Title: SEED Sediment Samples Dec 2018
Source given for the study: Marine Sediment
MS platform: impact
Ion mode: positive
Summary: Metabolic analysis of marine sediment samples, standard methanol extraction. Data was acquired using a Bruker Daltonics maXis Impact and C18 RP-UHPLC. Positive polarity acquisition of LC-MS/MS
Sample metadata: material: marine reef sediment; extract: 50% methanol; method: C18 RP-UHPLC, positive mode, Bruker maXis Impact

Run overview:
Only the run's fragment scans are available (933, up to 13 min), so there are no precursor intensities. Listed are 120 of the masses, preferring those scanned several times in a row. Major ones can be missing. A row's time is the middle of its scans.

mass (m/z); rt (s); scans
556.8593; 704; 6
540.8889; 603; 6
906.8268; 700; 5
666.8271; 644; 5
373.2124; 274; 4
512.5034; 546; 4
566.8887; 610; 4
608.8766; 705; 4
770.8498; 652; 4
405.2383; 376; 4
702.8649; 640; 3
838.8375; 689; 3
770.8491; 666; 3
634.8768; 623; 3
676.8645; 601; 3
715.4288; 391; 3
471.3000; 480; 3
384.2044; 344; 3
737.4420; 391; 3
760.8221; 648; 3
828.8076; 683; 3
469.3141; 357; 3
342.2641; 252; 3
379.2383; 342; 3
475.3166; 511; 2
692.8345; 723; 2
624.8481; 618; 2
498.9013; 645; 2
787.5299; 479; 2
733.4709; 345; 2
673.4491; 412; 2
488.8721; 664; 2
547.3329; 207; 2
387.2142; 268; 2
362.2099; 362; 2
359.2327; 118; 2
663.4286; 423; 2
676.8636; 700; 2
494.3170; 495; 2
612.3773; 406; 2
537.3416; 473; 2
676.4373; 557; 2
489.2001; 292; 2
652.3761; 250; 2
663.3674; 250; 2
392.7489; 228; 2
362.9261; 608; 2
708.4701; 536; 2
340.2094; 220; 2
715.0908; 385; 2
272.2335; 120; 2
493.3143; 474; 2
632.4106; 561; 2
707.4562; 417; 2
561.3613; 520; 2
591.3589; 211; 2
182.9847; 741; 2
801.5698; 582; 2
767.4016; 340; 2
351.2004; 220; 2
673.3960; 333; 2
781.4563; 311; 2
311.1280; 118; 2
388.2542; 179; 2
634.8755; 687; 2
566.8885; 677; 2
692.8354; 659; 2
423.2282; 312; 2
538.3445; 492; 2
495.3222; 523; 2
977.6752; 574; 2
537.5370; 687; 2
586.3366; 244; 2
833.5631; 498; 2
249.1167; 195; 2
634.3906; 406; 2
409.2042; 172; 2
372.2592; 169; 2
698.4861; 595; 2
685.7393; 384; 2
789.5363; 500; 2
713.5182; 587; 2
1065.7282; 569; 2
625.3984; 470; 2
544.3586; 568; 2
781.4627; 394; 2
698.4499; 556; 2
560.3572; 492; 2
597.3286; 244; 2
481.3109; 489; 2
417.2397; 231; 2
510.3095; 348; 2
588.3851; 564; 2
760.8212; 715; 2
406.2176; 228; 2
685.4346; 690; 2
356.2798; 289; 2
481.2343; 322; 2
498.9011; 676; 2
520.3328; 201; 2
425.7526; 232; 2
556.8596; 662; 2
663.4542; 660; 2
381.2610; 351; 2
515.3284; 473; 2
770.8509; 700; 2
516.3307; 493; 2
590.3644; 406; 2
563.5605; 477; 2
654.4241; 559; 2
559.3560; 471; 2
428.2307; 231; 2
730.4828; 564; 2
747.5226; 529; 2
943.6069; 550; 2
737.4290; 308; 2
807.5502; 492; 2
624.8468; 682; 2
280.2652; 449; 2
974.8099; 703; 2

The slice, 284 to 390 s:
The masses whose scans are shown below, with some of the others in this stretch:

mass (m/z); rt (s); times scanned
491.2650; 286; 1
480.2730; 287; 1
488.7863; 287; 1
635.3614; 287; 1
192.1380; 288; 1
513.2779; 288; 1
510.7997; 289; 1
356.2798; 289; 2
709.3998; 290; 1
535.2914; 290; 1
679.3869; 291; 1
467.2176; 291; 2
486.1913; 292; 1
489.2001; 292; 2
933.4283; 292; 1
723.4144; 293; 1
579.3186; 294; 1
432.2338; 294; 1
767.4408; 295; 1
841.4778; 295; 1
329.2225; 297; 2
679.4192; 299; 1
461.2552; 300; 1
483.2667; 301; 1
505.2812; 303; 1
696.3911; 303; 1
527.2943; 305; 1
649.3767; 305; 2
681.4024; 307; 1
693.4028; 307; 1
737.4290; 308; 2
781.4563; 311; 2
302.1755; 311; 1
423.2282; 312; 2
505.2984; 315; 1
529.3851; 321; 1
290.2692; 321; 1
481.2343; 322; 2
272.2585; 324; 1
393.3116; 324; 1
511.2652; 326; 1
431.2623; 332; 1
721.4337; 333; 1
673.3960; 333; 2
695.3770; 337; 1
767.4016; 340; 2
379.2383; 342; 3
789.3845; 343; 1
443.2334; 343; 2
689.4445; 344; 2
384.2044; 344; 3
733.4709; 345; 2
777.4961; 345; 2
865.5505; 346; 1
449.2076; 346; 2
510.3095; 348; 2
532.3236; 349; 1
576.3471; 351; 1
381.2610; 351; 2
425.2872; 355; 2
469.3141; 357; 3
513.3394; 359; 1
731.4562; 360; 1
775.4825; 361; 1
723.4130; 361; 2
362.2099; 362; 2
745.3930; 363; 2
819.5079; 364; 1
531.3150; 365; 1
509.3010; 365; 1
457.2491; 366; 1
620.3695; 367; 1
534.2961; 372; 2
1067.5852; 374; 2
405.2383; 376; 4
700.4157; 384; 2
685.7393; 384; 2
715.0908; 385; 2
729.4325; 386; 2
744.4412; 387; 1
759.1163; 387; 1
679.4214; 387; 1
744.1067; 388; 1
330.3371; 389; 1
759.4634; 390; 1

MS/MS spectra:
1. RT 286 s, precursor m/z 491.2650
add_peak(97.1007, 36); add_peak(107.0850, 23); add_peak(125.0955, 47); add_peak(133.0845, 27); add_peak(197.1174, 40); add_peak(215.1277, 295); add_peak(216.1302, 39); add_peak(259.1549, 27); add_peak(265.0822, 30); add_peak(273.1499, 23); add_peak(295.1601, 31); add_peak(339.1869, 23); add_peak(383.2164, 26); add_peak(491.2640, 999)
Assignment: Low-mass fragments fit 125.0955 C8H13O+, 107.0850 C8H11+, 97.1007 C7H13+.

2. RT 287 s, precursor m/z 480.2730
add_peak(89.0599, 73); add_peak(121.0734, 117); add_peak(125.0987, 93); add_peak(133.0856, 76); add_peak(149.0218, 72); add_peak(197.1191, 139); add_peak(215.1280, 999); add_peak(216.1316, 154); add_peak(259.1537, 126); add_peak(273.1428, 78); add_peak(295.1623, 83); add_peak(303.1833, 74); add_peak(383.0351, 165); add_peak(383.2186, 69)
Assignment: Low-mass fragments fit 133.0856 C6H13O3+, 89.0599 C4H9O2+.

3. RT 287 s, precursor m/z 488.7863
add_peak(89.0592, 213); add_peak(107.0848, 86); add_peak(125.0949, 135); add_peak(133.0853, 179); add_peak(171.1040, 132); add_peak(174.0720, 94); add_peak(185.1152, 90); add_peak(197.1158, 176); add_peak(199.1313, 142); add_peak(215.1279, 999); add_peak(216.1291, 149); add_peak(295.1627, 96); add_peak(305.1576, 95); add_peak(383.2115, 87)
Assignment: Low-mass fragments fit 133.0853 C6H13O3+, 107.0848 C8H11+, 89.0592 C4H9O2+. Commonly read as 133.0853 (polyethylene glycol unit), 89.0592 (polyethylene glycol unit), though other structures fit.

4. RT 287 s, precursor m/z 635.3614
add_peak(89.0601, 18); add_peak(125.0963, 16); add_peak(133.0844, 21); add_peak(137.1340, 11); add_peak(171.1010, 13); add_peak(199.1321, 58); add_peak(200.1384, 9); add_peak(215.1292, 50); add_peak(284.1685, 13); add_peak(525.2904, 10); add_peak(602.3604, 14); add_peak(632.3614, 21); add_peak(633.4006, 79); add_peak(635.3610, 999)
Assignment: Low-mass fragments fit 171.1010 C9H15O3+, 125.0963 C8H13O+, 89.0601 C4H9O2+. Commonly read as 89.0601 (polyethylene glycol unit), though other structures fit.

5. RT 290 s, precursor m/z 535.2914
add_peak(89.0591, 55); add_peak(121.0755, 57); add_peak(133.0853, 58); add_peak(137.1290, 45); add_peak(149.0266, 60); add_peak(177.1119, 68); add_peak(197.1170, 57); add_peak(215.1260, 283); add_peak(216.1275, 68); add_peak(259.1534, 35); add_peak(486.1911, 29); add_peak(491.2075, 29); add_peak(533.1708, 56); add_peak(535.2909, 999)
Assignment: Low-mass fragments fit 133.0853 C6H13O3+, 121.0755 C7H9N2+, 89.0591 C4H9O2+. Commonly read as 133.0853 (polyethylene glycol unit), 89.0591 (polyethylene glycol unit), though other structures fit.

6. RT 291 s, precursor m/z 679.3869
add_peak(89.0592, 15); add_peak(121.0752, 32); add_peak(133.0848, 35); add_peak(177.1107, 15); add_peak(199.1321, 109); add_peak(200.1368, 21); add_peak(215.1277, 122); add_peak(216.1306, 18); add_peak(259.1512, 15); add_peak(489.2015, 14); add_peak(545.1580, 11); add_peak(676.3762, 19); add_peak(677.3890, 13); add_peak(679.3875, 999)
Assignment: Low-mass fragments fit 121.0752 C7H9N2+, 89.0592 C4H9O2+.

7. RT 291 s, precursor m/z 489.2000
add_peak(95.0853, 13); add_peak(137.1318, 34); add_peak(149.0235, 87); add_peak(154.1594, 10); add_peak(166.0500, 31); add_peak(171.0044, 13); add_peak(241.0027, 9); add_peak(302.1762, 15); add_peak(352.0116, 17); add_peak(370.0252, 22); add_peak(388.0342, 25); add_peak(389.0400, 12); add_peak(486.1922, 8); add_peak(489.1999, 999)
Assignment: Likely formula C26H30N2O6 ([M+Na]+, ion C26H30N2NaO6+). This ion alone may not settle the call. Estimated probability 0.87.
Peak assignments:
- 95.0853: C7H11+
- 137.1318: C10H17+
- 149.0235: C8H5O3+
- 154.1594: C10H20N+
- 166.0500: C8H8NO3+
- 302.1762: C21H22N2+•
- 489.1999: C26H30N2NaO6+ precursor

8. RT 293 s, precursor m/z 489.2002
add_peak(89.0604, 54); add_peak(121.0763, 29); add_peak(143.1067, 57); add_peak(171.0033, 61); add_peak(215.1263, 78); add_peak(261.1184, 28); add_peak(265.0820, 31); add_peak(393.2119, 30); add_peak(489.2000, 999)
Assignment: Likely formula C26H30N2O6 ([M+Na]+, ion C26H30N2NaO6+). This ion alone may not settle the call. Estimated probability 0.87.
Peak assignments:
- 121.0763: C7H9N2+
- 143.1067: C8H15O2+
- 171.0033: C5H3N2O5+
- 489.2000: C26H30N2NaO6+ precursor

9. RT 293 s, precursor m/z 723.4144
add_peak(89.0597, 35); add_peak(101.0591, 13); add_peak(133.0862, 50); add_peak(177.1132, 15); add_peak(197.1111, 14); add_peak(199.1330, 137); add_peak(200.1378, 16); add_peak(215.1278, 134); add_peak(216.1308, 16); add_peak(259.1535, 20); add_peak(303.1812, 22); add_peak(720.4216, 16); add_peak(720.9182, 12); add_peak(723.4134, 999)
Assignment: Low-mass fragments fit 133.0862 C6H13O3+, 89.0597 C4H9O2+. Commonly read as 133.0862 (polyethylene glycol unit), 89.0597 (polyethylene glycol unit), though other structures fit.

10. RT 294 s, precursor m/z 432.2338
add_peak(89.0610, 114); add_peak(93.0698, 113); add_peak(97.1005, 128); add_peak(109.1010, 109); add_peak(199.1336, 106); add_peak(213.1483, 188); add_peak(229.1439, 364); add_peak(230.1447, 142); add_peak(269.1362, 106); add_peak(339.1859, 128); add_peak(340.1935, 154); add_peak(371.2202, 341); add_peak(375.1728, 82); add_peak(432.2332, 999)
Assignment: Low-mass fragments fit 109.1010 C8H13+, 97.1005 C7H13+, 93.0698 C7H9+.

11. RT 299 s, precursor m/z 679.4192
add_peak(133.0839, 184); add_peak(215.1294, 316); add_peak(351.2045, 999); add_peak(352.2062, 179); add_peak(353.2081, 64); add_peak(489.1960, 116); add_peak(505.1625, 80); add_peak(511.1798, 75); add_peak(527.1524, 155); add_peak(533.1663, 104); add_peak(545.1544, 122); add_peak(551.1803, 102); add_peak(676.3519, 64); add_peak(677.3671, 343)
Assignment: Likely formula C20H28N2O2 ([2M+Na]+, ion C40H56N4NaO4+). This ion alone may not settle the call. Estimated probability 0.91.
Peak assignments:
- 215.1294: C12H15N4+
- 351.2045: C20H28N2NaO2+

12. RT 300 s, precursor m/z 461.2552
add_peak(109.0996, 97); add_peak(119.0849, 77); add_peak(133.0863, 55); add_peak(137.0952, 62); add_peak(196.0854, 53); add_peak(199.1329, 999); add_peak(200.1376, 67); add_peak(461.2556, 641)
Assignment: Low-mass fragments fit 133.0863 C6H13O3+, 119.0849 C9H11+.

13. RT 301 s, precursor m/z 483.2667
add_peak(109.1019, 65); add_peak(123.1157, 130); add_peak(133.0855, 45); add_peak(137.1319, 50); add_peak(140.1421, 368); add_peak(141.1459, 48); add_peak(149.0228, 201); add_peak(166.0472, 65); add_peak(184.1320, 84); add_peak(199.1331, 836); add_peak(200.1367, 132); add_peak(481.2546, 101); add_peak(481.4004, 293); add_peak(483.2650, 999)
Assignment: Low-mass fragments fit 137.1319 C10H17+, 133.0855 C6H13O3+.

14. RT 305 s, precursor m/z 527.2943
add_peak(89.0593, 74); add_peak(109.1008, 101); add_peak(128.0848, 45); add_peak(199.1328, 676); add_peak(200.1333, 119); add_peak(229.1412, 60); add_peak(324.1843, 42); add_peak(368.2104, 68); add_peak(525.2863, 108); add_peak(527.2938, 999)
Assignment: Low-mass fragments fit 109.1008 C8H13+, 89.0593 C4H9O2+.

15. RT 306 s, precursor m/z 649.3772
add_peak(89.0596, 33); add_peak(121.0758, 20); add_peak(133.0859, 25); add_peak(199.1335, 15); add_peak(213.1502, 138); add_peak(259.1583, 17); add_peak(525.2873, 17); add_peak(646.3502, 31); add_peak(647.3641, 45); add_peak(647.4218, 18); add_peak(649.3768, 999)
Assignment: Low-mass fragments fit 133.0859 C6H13O3+, 121.0758 C7H9N2+, 89.0596 C4H9O2+. Commonly read as 133.0859 (polyethylene glycol unit), 89.0596 (polyethylene glycol unit), though other structures fit.

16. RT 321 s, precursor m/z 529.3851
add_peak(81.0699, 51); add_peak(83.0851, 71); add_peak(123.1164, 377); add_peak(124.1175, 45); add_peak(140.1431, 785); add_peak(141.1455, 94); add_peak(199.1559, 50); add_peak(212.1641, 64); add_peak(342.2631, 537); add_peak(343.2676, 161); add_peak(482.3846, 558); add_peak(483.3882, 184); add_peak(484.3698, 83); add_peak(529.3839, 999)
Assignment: Tentative composition C28H53N2O7+. Estimated probability 0.58.
Peak assignments:
- 81.0699: C6H9+
- 83.0851: C6H11+
- 123.1164: C9H15+
- 140.1431: C9H18N+
- 212.1641: C12H22NO2+
- 342.2631: C19H36NO4+ (loss of C9H17NO3)
- 529.3839: C28H53N2O7+ precursor

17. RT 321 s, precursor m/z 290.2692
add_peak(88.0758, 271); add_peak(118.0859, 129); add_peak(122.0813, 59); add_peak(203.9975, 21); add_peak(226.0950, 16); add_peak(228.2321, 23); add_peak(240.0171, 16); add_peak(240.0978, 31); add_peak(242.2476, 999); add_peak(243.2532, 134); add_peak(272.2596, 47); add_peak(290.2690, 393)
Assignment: Likely formula C16H35NO3 ([M+H]+, ion C16H36NO3+). Estimated probability 0.81.
Peak assignments:
- 88.0758: C4H10NO+
- 118.0859: C5H12NO2+ (loss of C11H24O)
- 122.0813: C4H12NO3+ (loss of C12H24)
- 242.2476: C15H32NO+ (loss of CH4O2)
- 290.2690: C16H36NO3+ precursor
Structure candidates for C16H35NO3 [M+H]+, most likely first:
- N,N-bis(2-hydroxyethyl)dodecan-1-amine oxide, CCCCCCCCCCCC[N+]([O-])(CCO)CCO, p=0.46
- other, p=0.54

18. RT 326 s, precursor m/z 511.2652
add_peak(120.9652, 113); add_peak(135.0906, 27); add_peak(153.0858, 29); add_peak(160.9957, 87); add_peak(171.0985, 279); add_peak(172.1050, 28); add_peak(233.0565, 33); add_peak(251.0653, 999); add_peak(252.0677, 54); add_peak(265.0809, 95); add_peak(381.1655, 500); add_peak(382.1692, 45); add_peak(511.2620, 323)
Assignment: Tentative composition C21H45NaO10P+. Estimated probability 0.52.
Peak assignments:
- 171.0985: C7H16NaO3+
- 251.0653: C7H17NaO6P+
- 265.0809: C8H19NaO6P+
- 381.1655: C14H31NaO8P+ (loss of C7H14O2)
- 511.2620: C21H45NaO10P+ precursor
Structure candidates for C21H45O10P [M+Na]+, most likely first:
- tris[3-(3-methoxypropoxy)propyl] phosphate, COCCCOCCCOP(=O)(OCCCOCCCOC)OCCCOCCCOC, p=0.08
- tris[2-(2-propoxyethoxy)ethyl] phosphate, CCCOCCOCCOP(=O)(OCCOCCOCCC)OCCOCCOCCC, p=0.06
- COCC(C)OCC(C)OP(=O)(OC(C)COC(C)COC)OC(C)COC(C)COC (in silico), p=0.03
- other, p=0.83

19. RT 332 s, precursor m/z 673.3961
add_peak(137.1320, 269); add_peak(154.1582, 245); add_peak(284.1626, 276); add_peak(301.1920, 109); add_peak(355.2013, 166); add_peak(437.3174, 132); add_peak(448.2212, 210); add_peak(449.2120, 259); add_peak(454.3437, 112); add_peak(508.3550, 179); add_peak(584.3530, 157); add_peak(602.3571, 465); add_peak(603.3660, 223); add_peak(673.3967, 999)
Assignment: Tentative composition C39H53N4O6+. Estimated probability 0.64.
Peak assignments:
- 137.1320: C10H17+
- 154.1582: C10H20N+
- 284.1626: C16H20N4O+•
- 355.2013: C21H27N2O3+
- 448.2212: C26H30N3O4+
- 602.3571: C36H48N3O5+ (loss of C3H5NO)
- 673.3967: C39H53N4O6+ precursor

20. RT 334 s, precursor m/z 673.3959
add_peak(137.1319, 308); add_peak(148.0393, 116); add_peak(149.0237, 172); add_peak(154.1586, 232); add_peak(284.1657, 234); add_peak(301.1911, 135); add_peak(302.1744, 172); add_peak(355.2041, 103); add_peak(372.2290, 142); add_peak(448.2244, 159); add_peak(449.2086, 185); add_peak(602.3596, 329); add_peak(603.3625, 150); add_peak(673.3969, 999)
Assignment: Tentative composition C39H53N4O6+. Estimated probability 0.64.
Peak assignments:
- 137.1319: C10H17+
- 148.0393: C8H6NO2+
- 149.0237: C8H5O3+
- 154.1586: C10H20N+
- 301.1911: C18H25N2O2+
- 302.1744: C18H24NO3+
- 355.2041: C26H27O+
- 448.2244: C28H32O5+•
- 673.3969: C39H53N4O6+ precursor

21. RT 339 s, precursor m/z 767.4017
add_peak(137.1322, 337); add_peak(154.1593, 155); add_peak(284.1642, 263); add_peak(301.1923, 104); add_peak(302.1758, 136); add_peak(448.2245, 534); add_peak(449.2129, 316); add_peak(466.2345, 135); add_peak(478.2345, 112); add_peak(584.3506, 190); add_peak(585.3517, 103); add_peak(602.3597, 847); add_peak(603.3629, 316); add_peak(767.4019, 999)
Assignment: Likely formula C44H54N4O8 ([M+H]+, ion C44H55N4O8+). Estimated probability 0.80.
Peak assignments:
- 137.1322: C10H17+
- 154.1593: C10H20N+
- 284.1642: C18H22NO2+
- 584.3506: C41H46NO2+ (loss of C3H9N3O6)
- 585.3517: C33H49N2O7+ (loss of C11H6N2O)
- 767.4019: C44H55N4O8+ precursor

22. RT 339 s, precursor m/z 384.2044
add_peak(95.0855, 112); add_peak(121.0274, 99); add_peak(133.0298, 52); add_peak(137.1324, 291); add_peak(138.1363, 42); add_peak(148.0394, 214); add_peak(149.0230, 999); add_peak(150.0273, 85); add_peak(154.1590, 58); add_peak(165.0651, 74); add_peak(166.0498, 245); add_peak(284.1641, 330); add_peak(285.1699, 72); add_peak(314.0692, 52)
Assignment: Low-mass fragments fit 154.1590 C10H20N+, 137.1324 C10H17+, 95.0855 C7H11+.

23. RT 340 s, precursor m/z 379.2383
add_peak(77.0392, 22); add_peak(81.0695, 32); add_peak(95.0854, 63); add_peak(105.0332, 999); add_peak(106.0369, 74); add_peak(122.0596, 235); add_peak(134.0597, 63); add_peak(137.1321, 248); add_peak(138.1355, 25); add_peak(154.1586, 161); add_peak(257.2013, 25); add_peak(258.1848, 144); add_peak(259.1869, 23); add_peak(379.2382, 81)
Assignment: [M+H]+ of C24H30N2O2; best candidate, uncertain: N-[(5-benzamido-1,3,3-trimethylcyclohexyl)methyl]benzamide, CC1(C)CC(NC(=O)c2ccccc2)CC(C)(CNC(=O)c2ccccc2)C1. Estimated probability 0.65.
Peak assignments:
- 95.0854: C7H11+
- 105.0332: C7H5O+
- 122.0596: C7H8NO+
- 134.0597: C8H8NO+
- 137.1321: C10H17+
- 154.1586: C10H20N+
- 258.1848: C17H24NO+ (loss of C7H7NO)
- 379.2382: C24H31N2O2+ precursor
Structure candidates for C24H30N2O2 [M+H]+, most likely first:
- N-[(5-benzamido-1,3,3-trimethylcyclohexyl)methyl]benzamide, CC1(C)CC(NC(=O)c2ccccc2)CC(C)(CNC(=O)c2ccccc2)C1, p=0.65
- N-[4-(2-benzamidopropan-2-yl)-1-methylcyclohexyl]benzamide, CC1(NC(=O)c2ccccc2)CCC(C(C)(C)NC(=O)c2ccccc2)CC1, p=0.04
- other, p=0.31

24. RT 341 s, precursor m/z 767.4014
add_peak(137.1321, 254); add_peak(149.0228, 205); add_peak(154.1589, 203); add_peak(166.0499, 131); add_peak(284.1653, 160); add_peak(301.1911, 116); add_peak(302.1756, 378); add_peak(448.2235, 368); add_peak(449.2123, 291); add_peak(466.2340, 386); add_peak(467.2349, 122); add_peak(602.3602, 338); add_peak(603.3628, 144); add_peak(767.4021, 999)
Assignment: Likely formula C44H54N4O8 ([M+H]+, ion C44H55N4O8+). Estimated probability 0.81.
Peak assignments:
- 137.1321: C10H17+
- 149.0228: C8H5O3+
- 154.1589: C10H20N+
- 166.0499: C8H8NO3+
- 301.1911: C18H25N2O2+
- 302.1756: C18H24NO3+
- 767.4021: C44H55N4O8+ precursor

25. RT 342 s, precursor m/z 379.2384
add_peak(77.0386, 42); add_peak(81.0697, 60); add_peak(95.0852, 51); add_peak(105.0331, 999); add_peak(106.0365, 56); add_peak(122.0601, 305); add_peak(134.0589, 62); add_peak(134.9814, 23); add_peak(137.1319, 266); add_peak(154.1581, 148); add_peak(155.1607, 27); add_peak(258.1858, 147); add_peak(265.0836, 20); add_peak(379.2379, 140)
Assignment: [M+H]+ of C24H30N2O2; best candidate, uncertain: N-[(5-benzamido-1,3,3-trimethylcyclohexyl)methyl]benzamide, CC1(C)CC(NC(=O)c2ccccc2)CC(C)(CNC(=O)c2ccccc2)C1. Estimated probability 0.65.
Peak assignments:
- 77.0386: C6H5+
- 81.0697: C6H9+
- 95.0852: C7H11+
- 105.0331: C7H5O+
- 122.0601: C7H8NO+
- 134.0589: C8H8NO+
- 137.1319: C10H17+
- 154.1581: C10H20N+
- 379.2379: C24H31N2O2+ precursor
Structure candidates for C24H30N2O2 [M+H]+, most likely first:
- N-[(5-benzamido-1,3,3-trimethylcyclohexyl)methyl]benzamide, CC1(C)CC(NC(=O)c2ccccc2)CC(C)(CNC(=O)c2ccccc2)C1, p=0.65
- N-[4-(2-benzamidopropan-2-yl)-1-methylcyclohexyl]benzamide, CC1(NC(=O)c2ccccc2)CCC(C(C)(C)NC(=O)c2ccccc2)CC1, p=0.04
- other, p=0.31

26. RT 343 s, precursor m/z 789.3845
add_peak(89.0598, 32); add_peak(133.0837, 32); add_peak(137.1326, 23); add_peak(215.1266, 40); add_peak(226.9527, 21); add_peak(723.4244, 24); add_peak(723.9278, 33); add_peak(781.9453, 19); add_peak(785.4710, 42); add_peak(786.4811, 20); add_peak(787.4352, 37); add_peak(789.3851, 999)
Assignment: Appears at about the same time as scan 21, and together they fit one molecule, C44H54N4O8, as [M+H]+ there and [M+Na]+ here. So this ion is probably C44H54N4NaO8+.

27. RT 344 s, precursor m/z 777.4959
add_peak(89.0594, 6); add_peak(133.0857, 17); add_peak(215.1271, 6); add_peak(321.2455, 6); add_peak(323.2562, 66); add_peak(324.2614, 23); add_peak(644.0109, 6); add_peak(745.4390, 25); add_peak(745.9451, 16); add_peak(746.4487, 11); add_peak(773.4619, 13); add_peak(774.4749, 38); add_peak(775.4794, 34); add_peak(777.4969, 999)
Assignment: Low-mass fragments fit 133.0857 C6H13O3+, 89.0594 C4H9O2+. Commonly read as 133.0857 (polyethylene glycol unit), though other structures fit.

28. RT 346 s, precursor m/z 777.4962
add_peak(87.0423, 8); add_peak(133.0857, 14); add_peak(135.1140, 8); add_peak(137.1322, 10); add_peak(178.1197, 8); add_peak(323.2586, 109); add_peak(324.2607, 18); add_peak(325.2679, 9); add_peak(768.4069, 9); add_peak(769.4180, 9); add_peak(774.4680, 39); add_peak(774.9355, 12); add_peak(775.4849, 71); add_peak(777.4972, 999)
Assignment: Low-mass fragments fit 137.1322 C10H17+, 133.0857 C6H13O3+.

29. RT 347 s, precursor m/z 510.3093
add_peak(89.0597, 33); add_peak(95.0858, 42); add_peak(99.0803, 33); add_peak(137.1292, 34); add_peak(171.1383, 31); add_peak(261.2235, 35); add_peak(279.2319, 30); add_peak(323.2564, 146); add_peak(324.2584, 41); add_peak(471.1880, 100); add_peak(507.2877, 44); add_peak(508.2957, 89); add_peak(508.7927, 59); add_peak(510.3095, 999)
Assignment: Low-mass fragments fit 99.0803 C6H11O+, 95.0858 C7H11+, 89.0597 C4H9O2+. Commonly read as 89.0597 (polyethylene glycol unit), though other structures fit.

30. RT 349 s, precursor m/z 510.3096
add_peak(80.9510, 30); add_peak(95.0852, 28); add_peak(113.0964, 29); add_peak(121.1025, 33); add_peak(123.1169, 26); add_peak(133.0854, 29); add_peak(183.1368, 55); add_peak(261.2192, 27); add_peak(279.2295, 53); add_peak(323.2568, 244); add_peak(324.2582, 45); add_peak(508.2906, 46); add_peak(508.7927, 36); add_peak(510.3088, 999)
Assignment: Low-mass fragments fit 133.0854 C6H13O3+, 123.1169 C9H15+, 113.0964 C7H13O+, 95.0852 C7H11+.

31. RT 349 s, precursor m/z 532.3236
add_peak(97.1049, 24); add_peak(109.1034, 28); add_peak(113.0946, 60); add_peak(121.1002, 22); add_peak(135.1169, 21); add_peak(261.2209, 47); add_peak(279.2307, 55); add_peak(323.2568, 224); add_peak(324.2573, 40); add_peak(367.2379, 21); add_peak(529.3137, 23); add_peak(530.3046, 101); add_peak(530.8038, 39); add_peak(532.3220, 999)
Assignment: Low-mass fragments fit 135.1169 C10H15+.

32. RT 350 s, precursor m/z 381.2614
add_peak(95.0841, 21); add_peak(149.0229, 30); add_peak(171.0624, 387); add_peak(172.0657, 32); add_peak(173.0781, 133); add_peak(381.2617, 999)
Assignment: Tentative composition C20H38NaO5+. Estimated probability 0.67.
Peak assignments:
- 171.0624: C6H12NaO4+
- 173.0781: C6H14NaO4+
- 381.2617: C20H38NaO5+ precursor

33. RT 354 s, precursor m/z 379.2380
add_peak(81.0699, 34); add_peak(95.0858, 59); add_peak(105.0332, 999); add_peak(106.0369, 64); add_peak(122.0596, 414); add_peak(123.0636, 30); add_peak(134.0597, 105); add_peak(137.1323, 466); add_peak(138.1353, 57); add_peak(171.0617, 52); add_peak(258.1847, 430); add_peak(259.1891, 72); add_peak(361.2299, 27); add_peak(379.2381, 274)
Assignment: [M+H]+ of C24H30N2O2; best candidate, uncertain: N-[(5-benzamido-1,3,3-trimethylcyclohexyl)methyl]benzamide, CC1(C)CC(NC(=O)c2ccccc2)CC(C)(CNC(=O)c2ccccc2)C1. Estimated probability 0.64.
Peak assignments:
- 95.0858: C7H11+
- 105.0332: C7H5O+
- 122.0596: C7H8NO+
- 134.0597: C8H8NO+
- 137.1323: C10H17+
- 258.1847: C17H24NO+ (loss of C7H7NO)
- 379.2381: C24H31N2O2+ precursor
Structure candidates for C24H30N2O2 [M+H]+, most likely first:
- N-[(5-benzamido-1,3,3-trimethylcyclohexyl)methyl]benzamide, CC1(C)CC(NC(=O)c2ccccc2)CC(C)(CNC(=O)c2ccccc2)C1, p=0.64
- N-[4-(2-benzamidopropan-2-yl)-1-methylcyclohexyl]benzamide, CC1(NC(=O)c2ccccc2)CCC(C(C)(C)NC(=O)c2ccccc2)CC1, p=0.04
- other, p=0.32

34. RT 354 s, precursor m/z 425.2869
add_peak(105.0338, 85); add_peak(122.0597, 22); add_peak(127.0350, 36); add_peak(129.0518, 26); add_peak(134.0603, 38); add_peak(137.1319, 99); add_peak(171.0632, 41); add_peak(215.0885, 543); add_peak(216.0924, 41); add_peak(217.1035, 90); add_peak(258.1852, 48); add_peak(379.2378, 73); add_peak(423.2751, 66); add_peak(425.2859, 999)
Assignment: Likely formula C22H42O6 ([M+Na]+, ion C22H42NaO6+). Estimated probability 0.71.
Peak assignments:
- 105.0338: C7H5O+
- 129.0518: C4H10NaO3+
- 137.1319: C10H17+
- 171.0632: C6H12NaO4+
- 215.0885: C8H16NaO5+
- 217.1035: C8H18NaO5+
- 425.2859: C22H42NaO6+ precursor

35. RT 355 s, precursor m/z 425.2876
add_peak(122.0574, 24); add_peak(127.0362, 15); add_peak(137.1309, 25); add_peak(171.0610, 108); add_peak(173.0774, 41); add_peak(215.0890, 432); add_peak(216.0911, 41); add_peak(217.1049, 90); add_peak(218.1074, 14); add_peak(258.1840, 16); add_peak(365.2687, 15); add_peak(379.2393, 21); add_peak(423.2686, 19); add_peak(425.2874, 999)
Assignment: Likely formula C22H42O6 ([M+Na]+, ion C22H42NaO6+). Estimated probability 0.74.
Peak assignments:
- 173.0774: C6H14NaO4+
- 215.0890: C8H16NaO5+
- 217.1049: C8H18NaO5+
- 425.2874: C22H42NaO6+ precursor

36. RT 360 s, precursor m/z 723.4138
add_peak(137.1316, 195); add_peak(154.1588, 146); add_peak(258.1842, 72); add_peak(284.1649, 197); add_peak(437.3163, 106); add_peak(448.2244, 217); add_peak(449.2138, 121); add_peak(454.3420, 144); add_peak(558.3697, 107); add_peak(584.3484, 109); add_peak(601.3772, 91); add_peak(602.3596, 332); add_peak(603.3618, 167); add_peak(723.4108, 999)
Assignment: Likely formula C43H54N4O6 ([M+H]+, ion C43H55N4O6+). Estimated probability 0.75.
Peak assignments:
- 137.1316: C10H17+
- 154.1588: C10H20N+
- 258.1842: C17H24NO+
- 284.1649: C18H22NO2+
- 437.3163: C28H41N2O2+
- 454.3420: C28H44N3O2+
- 601.3772: C41H49N2O2+ (loss of C2H6N2O4)
- 723.4108: C43H55N4O6+ precursor

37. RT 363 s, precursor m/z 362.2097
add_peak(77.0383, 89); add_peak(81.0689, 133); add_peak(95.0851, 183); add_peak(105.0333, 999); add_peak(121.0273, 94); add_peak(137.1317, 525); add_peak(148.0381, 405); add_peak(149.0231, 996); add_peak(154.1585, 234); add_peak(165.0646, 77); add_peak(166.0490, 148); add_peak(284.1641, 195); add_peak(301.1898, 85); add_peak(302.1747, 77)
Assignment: Low-mass fragments fit 154.1585 C10H20N+, 137.1317 C10H17+, 95.0851 C7H11+, 77.0383 C6H5+.

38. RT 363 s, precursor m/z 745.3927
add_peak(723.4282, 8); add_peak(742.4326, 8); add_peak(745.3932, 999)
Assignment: Appears at about the same time as scan 36, and together they fit one molecule, C43H54N4O6, as [M+H]+ there and [M+Na]+ here. That would make the ion C43H54N4NaO6+.

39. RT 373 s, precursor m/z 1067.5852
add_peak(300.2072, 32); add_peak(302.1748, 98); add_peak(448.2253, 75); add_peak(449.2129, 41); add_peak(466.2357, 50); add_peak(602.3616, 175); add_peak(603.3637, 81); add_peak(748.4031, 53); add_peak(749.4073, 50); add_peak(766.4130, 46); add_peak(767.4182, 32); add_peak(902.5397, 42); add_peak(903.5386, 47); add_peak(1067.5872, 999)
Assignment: No confident match or formula.

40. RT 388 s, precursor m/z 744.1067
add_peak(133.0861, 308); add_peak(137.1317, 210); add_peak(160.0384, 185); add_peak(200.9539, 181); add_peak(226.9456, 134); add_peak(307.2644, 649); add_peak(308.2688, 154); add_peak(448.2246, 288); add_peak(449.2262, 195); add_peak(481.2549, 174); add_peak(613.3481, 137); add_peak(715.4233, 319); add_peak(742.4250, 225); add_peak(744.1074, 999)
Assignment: Low-mass fragments fit 137.1317 C10H17+, 133.0861 C6H13O3+. Commonly read as 133.0861 (polyethylene glycol unit), though other structures fit.

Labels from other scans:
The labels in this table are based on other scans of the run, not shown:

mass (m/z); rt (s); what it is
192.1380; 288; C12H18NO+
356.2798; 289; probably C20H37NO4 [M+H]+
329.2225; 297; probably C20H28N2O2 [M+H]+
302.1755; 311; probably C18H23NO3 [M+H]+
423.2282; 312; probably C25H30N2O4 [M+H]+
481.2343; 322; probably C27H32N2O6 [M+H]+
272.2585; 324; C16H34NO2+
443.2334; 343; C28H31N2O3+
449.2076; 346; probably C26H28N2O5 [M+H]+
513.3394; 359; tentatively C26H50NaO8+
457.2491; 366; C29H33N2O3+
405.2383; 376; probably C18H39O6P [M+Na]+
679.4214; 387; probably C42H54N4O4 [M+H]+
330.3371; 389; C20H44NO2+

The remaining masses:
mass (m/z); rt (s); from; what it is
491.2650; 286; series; likely an ethoxylated polymer, one of a series 44.026 Da apart in neutral mass
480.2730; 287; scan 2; no label
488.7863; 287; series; likely an ethoxylated polymer, one of a series 44.026 Da apart in neutral mass
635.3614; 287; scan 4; no label
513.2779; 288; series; likely an ethoxylated polymer, one of a series 44.026 Da apart in neutral mass
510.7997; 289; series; likely an ethoxylated polymer, one of a series 44.026 Da apart in neutral mass
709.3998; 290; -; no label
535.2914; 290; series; likely an ethoxylated polymer, one of a series 44.026 Da apart in neutral mass
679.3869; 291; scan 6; no label
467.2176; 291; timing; probably [M+H]+ of the molecule that gives 489.2001 (C26H30N2O6)
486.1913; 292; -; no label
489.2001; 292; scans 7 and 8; probably C26H30N2O6 [M+Na]+
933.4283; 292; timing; probably [2M+H]+ of the molecule that gives 489.2001 (C26H30N2O6)
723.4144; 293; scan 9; no label
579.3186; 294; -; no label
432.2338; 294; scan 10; no label
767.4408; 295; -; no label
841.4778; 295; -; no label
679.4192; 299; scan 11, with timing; probably [2M+Na]+ of the molecule that gives 329.2225 (C20H28N2O2)
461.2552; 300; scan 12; no label
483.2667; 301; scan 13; no label
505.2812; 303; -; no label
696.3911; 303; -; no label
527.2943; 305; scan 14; no label
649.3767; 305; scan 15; no label
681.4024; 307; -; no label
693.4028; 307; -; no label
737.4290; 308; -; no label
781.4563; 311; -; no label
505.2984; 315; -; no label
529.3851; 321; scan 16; tentatively C28H53N2O7+
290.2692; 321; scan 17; probably C16H35NO3 [M+H]+
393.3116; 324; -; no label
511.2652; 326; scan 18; tentatively C21H45NaO10P+
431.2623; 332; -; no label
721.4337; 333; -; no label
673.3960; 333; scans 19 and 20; tentatively C39H53N4O6+
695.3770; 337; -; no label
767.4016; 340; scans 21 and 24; probably C44H54N4O8 [M+H]+
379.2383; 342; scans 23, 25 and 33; tentatively N-[(5-benzamido-1,3,3-trimethylcyclohexyl)methyl]benzamide, C24H30N2O2 [M+H]+, usually a lab contaminant
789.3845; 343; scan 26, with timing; probably [M+Na]+ of the molecule that gives 767.4016 (C44H54N4O8)
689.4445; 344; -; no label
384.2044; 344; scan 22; no label
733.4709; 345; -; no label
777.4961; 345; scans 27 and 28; no label
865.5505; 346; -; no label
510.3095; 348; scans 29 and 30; no label
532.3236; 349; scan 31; no label
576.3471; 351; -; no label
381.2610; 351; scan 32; tentatively C20H38NaO5+
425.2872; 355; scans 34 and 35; probably C22H42O6 [M+Na]+
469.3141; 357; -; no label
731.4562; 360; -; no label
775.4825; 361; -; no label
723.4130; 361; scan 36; probably C43H54N4O6 [M+H]+
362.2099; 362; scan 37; no label
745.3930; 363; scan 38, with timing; probably [M+Na]+ of the molecule that gives 723.4130 (C43H54N4O6)
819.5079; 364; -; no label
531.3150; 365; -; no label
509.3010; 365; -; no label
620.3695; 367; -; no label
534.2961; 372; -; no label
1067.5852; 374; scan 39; no label
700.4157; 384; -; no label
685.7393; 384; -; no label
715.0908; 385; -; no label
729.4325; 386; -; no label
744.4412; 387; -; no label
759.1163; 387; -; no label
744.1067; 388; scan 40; no label
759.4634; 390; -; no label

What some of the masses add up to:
- At 292 s, 3 masses probably come from one molecule, C26H30N2O6: 489.2001 [M+Na]+, 467.2176 [M+H]+ and 933.4283 [2M+H]+.
- At 297 s, 2 masses probably come from one molecule, C20H28N2O2: 329.2225 [M+H]+ and 679.4192 [2M+Na]+.
- At 340 s, 2 masses probably come from one molecule, C44H54N4O8: 767.4016 [M+H]+ and 789.3845 [M+Na]+.
- At 361 s, 2 masses probably come from one molecule, C43H54N4O6: 723.4130 [M+H]+ and 745.3930 [M+Na]+.